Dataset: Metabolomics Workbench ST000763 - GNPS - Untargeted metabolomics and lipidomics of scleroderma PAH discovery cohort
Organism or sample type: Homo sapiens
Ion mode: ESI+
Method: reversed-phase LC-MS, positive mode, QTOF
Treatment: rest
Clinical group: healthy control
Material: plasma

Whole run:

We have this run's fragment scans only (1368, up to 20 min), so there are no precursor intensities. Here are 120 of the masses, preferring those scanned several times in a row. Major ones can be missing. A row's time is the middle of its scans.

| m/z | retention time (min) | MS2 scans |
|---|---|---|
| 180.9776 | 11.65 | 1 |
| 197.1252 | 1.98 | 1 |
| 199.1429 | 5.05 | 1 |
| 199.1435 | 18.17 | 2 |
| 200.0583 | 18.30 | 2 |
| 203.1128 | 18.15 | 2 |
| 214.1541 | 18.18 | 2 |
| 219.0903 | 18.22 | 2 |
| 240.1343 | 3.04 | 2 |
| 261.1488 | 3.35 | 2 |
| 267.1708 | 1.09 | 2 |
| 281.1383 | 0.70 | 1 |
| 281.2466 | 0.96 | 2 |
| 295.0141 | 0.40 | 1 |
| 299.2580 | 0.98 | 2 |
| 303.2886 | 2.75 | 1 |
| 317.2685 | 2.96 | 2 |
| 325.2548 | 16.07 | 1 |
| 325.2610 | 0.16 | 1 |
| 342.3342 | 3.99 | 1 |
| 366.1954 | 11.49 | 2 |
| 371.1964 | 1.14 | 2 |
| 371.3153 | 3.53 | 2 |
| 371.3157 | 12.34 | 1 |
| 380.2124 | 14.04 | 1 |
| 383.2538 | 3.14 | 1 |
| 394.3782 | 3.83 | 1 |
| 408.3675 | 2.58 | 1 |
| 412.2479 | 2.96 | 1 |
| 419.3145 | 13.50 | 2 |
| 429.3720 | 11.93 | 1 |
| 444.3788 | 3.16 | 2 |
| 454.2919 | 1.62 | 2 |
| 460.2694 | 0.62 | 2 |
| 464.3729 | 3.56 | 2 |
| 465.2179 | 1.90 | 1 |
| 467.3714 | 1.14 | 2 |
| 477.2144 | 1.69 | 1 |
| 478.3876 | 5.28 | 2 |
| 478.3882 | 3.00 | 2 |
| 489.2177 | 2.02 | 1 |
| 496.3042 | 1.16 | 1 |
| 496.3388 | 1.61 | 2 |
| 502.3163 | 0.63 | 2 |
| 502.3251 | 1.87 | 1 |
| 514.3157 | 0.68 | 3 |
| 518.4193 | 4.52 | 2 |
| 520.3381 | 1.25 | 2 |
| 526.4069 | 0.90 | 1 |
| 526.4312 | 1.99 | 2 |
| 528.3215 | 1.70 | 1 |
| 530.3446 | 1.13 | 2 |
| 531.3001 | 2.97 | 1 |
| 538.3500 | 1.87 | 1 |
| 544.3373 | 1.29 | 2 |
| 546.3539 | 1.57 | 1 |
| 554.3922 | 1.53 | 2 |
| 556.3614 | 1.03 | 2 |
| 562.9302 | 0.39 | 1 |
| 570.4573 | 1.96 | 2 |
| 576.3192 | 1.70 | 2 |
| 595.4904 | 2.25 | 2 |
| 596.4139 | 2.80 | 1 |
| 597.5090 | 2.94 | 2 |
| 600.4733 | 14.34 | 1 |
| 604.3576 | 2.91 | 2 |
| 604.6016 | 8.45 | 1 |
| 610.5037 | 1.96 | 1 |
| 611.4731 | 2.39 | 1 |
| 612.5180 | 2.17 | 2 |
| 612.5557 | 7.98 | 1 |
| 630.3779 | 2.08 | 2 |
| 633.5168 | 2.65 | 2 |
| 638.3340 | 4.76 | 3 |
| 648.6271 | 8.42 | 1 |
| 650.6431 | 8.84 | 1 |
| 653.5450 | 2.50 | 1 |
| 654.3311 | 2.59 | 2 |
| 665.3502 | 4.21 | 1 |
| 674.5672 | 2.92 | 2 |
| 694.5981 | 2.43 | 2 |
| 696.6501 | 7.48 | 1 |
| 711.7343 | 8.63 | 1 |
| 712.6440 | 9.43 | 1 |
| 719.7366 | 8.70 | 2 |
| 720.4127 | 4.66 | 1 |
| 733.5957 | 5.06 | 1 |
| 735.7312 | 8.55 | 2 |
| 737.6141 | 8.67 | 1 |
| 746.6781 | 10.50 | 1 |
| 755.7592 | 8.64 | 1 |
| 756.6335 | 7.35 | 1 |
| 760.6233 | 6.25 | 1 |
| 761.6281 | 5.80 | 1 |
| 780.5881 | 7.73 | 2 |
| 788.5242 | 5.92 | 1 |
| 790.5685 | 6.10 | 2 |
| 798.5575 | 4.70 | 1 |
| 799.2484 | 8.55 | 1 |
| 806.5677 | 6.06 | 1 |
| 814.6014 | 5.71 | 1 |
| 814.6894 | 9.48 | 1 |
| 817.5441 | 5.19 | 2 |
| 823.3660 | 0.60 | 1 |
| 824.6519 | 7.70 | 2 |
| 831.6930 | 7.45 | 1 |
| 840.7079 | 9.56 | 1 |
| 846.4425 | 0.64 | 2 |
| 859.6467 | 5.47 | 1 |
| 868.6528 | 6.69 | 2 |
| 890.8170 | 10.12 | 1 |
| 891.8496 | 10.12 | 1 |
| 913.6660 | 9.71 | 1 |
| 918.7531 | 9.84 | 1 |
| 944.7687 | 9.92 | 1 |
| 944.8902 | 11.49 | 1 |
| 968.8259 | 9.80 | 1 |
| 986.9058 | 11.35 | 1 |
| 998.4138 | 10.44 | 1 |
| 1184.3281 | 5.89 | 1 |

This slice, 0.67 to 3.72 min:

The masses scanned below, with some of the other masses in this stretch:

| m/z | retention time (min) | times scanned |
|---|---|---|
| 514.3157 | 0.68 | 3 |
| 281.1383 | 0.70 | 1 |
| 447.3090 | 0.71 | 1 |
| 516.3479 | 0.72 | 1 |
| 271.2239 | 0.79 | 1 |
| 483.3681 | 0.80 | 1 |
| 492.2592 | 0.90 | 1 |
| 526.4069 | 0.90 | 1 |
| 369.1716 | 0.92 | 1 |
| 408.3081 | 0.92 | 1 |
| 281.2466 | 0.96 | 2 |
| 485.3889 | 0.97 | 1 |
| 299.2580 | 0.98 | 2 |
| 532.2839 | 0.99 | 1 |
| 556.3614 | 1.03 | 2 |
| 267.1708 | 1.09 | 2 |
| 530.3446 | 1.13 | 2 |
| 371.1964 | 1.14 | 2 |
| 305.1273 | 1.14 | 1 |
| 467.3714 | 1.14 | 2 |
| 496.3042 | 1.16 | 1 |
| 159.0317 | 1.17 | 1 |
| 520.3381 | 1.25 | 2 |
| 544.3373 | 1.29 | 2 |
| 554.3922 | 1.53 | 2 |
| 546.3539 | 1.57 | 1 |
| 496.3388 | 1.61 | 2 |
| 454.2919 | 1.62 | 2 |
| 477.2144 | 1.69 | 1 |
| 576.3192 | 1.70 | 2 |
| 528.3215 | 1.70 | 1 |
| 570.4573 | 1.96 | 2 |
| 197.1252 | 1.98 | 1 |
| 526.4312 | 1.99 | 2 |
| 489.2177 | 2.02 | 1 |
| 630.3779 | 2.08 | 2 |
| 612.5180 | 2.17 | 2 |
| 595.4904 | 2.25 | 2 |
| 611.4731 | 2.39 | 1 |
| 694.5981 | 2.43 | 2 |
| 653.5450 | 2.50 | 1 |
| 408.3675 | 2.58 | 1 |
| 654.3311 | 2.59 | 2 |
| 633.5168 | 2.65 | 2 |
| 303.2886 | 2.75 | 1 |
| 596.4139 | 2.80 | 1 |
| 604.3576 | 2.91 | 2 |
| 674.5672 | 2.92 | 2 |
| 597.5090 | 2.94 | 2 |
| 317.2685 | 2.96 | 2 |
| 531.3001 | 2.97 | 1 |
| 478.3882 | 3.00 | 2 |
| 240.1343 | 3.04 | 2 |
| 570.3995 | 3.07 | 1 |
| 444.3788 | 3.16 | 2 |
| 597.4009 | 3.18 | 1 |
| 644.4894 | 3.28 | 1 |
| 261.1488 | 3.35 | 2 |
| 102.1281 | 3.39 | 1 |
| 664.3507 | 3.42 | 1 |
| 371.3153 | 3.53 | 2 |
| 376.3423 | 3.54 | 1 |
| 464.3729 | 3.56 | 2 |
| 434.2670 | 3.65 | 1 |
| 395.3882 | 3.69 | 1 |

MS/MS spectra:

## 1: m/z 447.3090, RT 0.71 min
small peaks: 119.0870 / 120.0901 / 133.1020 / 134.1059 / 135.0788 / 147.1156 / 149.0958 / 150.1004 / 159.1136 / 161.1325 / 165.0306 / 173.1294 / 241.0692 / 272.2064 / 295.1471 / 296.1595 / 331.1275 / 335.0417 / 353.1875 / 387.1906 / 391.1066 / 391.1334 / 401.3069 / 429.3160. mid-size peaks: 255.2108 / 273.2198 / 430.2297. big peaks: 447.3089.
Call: Fragments with one fitting formula: 161.1325 C12H17+, 133.1020 C10H13+.

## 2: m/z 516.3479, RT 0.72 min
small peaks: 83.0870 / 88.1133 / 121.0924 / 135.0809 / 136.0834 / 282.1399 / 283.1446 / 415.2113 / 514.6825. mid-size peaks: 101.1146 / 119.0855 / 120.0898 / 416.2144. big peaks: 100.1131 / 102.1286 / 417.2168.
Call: Fragments with one fitting formula: 135.0809 C9H11O+, 119.0855 C9H11+, 102.1286 C6H16N+, 100.1131 C6H14N+.

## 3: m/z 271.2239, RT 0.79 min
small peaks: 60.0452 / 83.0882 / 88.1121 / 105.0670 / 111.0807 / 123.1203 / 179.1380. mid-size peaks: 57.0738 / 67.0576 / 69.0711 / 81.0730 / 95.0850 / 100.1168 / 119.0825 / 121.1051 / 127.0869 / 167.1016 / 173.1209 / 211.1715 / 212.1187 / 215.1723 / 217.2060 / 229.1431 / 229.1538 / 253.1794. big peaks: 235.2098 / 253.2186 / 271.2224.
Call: Fragments with one fitting formula: 60.0452 C2H6NO+.

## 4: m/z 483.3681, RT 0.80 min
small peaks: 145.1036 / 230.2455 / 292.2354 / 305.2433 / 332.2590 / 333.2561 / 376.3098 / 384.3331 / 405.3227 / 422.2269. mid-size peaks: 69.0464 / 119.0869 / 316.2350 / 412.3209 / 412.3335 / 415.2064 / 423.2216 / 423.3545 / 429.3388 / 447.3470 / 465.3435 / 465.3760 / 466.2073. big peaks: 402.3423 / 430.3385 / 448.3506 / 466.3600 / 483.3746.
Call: Neutral losses: 2 H2O to 447.3470, 3 H2O to 429.3388.

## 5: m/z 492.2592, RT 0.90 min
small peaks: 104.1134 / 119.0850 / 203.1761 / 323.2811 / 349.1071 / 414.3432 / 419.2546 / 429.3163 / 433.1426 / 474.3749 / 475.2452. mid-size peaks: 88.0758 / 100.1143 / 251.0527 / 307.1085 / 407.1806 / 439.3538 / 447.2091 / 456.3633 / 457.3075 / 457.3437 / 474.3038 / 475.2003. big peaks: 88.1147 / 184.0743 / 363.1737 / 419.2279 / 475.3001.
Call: Fragments with one fitting formula: 119.0850 C9H11+, 88.0758 C4H10NO+.

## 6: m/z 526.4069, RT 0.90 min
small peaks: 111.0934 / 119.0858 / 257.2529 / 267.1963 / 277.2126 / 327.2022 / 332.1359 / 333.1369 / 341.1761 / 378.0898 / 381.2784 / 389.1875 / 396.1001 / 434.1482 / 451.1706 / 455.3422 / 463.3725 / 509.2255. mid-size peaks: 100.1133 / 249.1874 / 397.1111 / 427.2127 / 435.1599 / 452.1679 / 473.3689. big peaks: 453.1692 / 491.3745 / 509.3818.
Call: Neutral losses: NH3 to 509.3818. Fragments with one fitting formula: 119.0858 C9H11+.

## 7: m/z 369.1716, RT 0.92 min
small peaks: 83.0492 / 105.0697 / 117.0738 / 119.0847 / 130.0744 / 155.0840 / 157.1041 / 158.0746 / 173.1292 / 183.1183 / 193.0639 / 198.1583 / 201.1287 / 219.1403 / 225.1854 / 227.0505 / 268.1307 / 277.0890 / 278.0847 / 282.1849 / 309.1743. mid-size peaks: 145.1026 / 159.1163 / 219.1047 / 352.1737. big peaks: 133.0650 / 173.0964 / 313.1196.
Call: Fragments with one fitting formula: 159.1163 C12H15+, 105.0697 C8H9+.

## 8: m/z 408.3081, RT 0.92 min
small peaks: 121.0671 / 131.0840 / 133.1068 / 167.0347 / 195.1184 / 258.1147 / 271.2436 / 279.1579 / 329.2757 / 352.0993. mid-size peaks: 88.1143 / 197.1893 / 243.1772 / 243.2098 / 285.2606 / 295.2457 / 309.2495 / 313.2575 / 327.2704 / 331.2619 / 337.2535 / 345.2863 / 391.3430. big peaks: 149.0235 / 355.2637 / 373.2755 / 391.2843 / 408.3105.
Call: Ranked ion formulas (unconfirmed): C24H42NO4+ 0.71. Neutral losses: NH3 to 391.2843.

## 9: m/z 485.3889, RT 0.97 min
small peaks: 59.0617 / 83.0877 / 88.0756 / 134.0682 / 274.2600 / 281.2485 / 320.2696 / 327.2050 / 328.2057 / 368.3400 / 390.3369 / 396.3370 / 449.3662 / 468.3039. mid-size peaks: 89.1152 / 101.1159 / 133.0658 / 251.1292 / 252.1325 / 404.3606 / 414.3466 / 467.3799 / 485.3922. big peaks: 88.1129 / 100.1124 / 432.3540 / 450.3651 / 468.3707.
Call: Neutral losses: H2O to 467.3799. Fragments with one fitting formula: 100.1124 C6H14N+, 88.1129 C5H14N+, 88.0756 C4H10NO+.

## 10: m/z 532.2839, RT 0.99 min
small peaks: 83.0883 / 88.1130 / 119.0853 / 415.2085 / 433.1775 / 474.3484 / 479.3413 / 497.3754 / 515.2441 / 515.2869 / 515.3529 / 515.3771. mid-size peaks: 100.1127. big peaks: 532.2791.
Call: Fragments with one fitting formula: 119.0853 C9H11+, 100.1127 C6H14N+.

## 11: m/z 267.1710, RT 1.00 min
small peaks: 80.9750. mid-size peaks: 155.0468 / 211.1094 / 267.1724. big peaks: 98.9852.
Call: [M+H]+ of C12H27O4P: Tributyl phosphate, CCCCOP(=O)(OCCCC)OCCCC.
Possible structures for C12H27O4P [M+H]+ (probability): Tributyl phosphate, CCCCOP(=O)(OCCCC)OCCCC, p=92% | other, p=8%

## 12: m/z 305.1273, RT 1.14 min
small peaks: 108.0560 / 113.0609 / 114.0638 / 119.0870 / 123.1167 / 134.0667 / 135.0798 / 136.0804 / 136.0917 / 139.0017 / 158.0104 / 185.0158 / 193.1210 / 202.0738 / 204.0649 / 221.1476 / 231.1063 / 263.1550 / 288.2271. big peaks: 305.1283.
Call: Appears at about the same time as scan 11, and together they fit one molecule, C12H27O4P, as [M+H]+ there and [M+K]+ here. The ion is then C12H27KO4P+.

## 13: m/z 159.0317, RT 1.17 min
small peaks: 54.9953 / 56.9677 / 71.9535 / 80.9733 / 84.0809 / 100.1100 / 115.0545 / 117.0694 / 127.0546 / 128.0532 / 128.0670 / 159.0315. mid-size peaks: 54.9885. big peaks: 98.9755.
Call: Likely inorganic or metal-containing ion.

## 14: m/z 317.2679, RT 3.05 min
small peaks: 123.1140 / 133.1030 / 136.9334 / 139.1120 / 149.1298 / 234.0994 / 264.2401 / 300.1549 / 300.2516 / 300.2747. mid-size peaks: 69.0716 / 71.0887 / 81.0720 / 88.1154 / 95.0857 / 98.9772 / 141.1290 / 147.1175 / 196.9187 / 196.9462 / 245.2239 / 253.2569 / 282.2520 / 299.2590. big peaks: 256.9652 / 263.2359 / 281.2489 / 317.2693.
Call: [M+H]+ of C18H36O4; a weak lead is 9,10-Dihydroxystearic acid, CCCCCCCCC(O)C(O)CCCCCCCC(=O)O or something close to it.

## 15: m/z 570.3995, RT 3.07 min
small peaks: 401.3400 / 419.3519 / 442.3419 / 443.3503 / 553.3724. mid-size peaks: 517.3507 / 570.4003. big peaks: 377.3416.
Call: [M+NH4]+ of C31H52O8; a weak lead is CCCCCCCCCCCCCCCCCCCc1cc(O)cc(OC2OC(C(=O)O)C(O)C(O)C2O)c1 or something close to it.

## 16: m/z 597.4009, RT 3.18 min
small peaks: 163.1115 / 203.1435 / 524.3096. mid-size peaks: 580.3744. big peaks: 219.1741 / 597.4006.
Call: Ranked ion formulas (unconfirmed): C34H53N4O5+ 0.23. Neutral losses: NH3 to 580.3744.

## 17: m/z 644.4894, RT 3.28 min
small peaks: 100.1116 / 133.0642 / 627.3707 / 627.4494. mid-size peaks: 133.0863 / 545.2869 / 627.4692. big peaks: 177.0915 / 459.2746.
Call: Ranked ion formulas (unconfirmed): C39H66NO6+ 0.12. Fragments with one fitting formula: 133.0863 C6H13O3+, 100.1116 C6H14N+.

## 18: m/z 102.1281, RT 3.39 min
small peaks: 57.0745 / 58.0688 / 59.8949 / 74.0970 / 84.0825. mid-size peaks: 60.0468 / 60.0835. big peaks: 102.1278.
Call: Best ion formula, uncertain: C6H16N+.

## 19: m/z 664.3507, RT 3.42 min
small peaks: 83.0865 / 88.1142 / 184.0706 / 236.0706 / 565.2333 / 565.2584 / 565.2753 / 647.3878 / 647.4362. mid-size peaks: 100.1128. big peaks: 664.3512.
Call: Fragments with one fitting formula: 100.1128 C6H14N+, 83.0865 C6H11+.

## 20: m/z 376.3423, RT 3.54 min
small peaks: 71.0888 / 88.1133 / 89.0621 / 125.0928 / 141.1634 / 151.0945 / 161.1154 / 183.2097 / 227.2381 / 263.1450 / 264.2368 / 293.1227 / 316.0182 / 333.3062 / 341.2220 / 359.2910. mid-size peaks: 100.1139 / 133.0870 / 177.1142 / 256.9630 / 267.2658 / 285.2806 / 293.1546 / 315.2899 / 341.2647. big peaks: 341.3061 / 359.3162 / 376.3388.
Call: Neutral losses: NH3 to 359.3162, H2O + NH3 to 341.3061, C3H9NO2 to 285.2806. Fragments with one fitting formula: 141.1634 C10H21+, 133.0870 C6H13O3+.

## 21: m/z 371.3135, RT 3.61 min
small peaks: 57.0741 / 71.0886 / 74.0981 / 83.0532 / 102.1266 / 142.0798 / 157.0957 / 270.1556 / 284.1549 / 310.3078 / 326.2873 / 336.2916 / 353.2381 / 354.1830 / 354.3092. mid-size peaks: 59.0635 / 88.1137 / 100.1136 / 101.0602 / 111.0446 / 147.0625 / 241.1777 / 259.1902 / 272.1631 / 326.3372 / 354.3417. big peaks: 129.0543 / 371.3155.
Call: Ion C22H43O4+, likely [M+H]+ of C22H42O4; structure open.

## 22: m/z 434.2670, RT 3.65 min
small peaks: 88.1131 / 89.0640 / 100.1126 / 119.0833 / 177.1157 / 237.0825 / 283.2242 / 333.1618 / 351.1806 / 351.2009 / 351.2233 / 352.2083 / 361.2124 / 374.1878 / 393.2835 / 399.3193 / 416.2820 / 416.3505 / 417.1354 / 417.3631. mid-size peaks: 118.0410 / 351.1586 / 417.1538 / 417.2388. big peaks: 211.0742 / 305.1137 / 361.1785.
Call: Ranked ion formulas (unconfirmed): C21H41NO6P+ 0.27. Fragments with one fitting formula: 100.1126 C6H14N+.

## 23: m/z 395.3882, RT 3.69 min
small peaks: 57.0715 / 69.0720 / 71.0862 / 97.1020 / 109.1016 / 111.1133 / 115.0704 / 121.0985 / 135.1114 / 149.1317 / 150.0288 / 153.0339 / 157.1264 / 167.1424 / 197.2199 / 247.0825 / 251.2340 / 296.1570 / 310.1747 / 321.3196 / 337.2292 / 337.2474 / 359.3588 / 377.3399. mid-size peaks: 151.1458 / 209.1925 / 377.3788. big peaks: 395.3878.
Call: Best ion formula, uncertain: C26H51O2+.

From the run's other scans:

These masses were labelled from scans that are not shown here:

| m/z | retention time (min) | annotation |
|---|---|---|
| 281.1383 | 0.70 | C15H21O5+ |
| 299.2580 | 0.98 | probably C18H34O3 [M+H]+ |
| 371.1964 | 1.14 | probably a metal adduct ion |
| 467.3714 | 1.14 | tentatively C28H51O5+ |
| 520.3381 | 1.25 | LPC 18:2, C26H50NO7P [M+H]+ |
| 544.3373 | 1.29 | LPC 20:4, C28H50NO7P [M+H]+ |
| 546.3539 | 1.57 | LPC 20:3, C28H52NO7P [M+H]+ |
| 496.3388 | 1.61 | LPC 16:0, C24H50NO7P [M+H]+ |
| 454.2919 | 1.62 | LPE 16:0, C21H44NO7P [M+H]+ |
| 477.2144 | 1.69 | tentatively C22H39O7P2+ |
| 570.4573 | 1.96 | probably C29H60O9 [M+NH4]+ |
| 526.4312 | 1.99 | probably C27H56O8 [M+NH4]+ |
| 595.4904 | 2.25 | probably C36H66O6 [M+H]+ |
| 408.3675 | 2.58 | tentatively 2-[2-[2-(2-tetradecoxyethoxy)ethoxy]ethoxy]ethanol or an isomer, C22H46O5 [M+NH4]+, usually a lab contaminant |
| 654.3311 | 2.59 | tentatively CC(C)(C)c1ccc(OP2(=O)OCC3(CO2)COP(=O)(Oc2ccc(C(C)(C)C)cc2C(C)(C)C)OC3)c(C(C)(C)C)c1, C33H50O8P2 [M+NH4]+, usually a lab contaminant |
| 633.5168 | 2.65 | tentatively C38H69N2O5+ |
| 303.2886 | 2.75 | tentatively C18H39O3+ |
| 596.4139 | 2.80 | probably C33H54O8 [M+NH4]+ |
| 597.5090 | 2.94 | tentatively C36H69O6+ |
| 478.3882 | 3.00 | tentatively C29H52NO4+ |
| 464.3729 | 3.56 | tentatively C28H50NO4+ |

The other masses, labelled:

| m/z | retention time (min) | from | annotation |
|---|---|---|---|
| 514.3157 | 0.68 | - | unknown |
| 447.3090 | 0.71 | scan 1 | unknown |
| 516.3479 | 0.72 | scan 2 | unknown |
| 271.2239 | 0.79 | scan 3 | unknown |
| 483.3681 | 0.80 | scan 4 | unknown |
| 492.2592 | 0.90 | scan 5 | unknown |
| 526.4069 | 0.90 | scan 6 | unknown |
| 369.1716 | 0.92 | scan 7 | unknown |
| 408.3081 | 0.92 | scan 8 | unknown |
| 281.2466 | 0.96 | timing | probably [M+H-H2O]+ of the molecule that gives 299.2580 (C18H34O3) |
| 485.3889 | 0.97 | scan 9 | unknown |
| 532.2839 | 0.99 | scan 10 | unknown |
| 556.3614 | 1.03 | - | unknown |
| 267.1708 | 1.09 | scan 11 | Tributyl phosphate, C12H27O4P [M+H]+, usually a lab contaminant |
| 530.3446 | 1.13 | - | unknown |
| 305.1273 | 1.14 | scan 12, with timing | probably [M+K]+ of the molecule that gives 267.1708 (Tributyl phosphate), usually a lab contaminant |
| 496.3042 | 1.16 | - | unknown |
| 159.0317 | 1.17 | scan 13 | probably an inorganic or metal-containing ion |
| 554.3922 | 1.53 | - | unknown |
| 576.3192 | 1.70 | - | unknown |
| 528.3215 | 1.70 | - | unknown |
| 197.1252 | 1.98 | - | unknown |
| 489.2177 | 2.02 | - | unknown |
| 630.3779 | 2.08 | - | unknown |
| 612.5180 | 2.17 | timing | probably [M+NH4]+ of the molecule that gives 595.4904 (C36H66O6) |
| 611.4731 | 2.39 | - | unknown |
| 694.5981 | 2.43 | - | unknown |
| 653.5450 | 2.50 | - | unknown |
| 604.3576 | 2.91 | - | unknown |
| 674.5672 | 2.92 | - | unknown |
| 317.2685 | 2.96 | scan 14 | tentatively 9,10-Dihydroxystearic acid or an isomer, C18H36O4 [M+H]+ |
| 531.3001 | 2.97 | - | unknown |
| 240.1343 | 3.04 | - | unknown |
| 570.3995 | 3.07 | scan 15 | tentatively CCCCCCCCCCCCCCCCCCCc1cc(O)cc(OC2OC(C(=O)O)C(O)C(O)C2O)c1 or an isomer, C31H52O8 [M+NH4]+ |
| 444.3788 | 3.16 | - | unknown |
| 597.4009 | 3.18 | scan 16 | unknown |
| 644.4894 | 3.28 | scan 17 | unknown |
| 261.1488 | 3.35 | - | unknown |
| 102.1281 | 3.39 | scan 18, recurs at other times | tentatively C6H16N+ (perhaps background, or a peak's tail) |
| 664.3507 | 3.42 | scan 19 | unknown |
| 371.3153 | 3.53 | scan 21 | probably C22H42O4 [M+H]+ |
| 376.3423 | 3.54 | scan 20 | unknown |
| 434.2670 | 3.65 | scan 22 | unknown |
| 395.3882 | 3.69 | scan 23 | tentatively C26H51O2+ |

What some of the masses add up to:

- At 0.98 min, 2 masses probably come from one molecule, C18H34O3: 299.2580 [M+H]+ and 281.2466 [M+H-H2O]+.
- At 1.09 min, 2 masses probably come from one molecule, Tributyl phosphate (C12H27O4P), usually a lab contaminant: 267.1708 [M+H]+ and 305.1273 [M+K]+.
- At 2.25 min, 2 masses probably come from one molecule, C36H66O6: 595.4904 [M+H]+ and 612.5180 [M+NH4]+.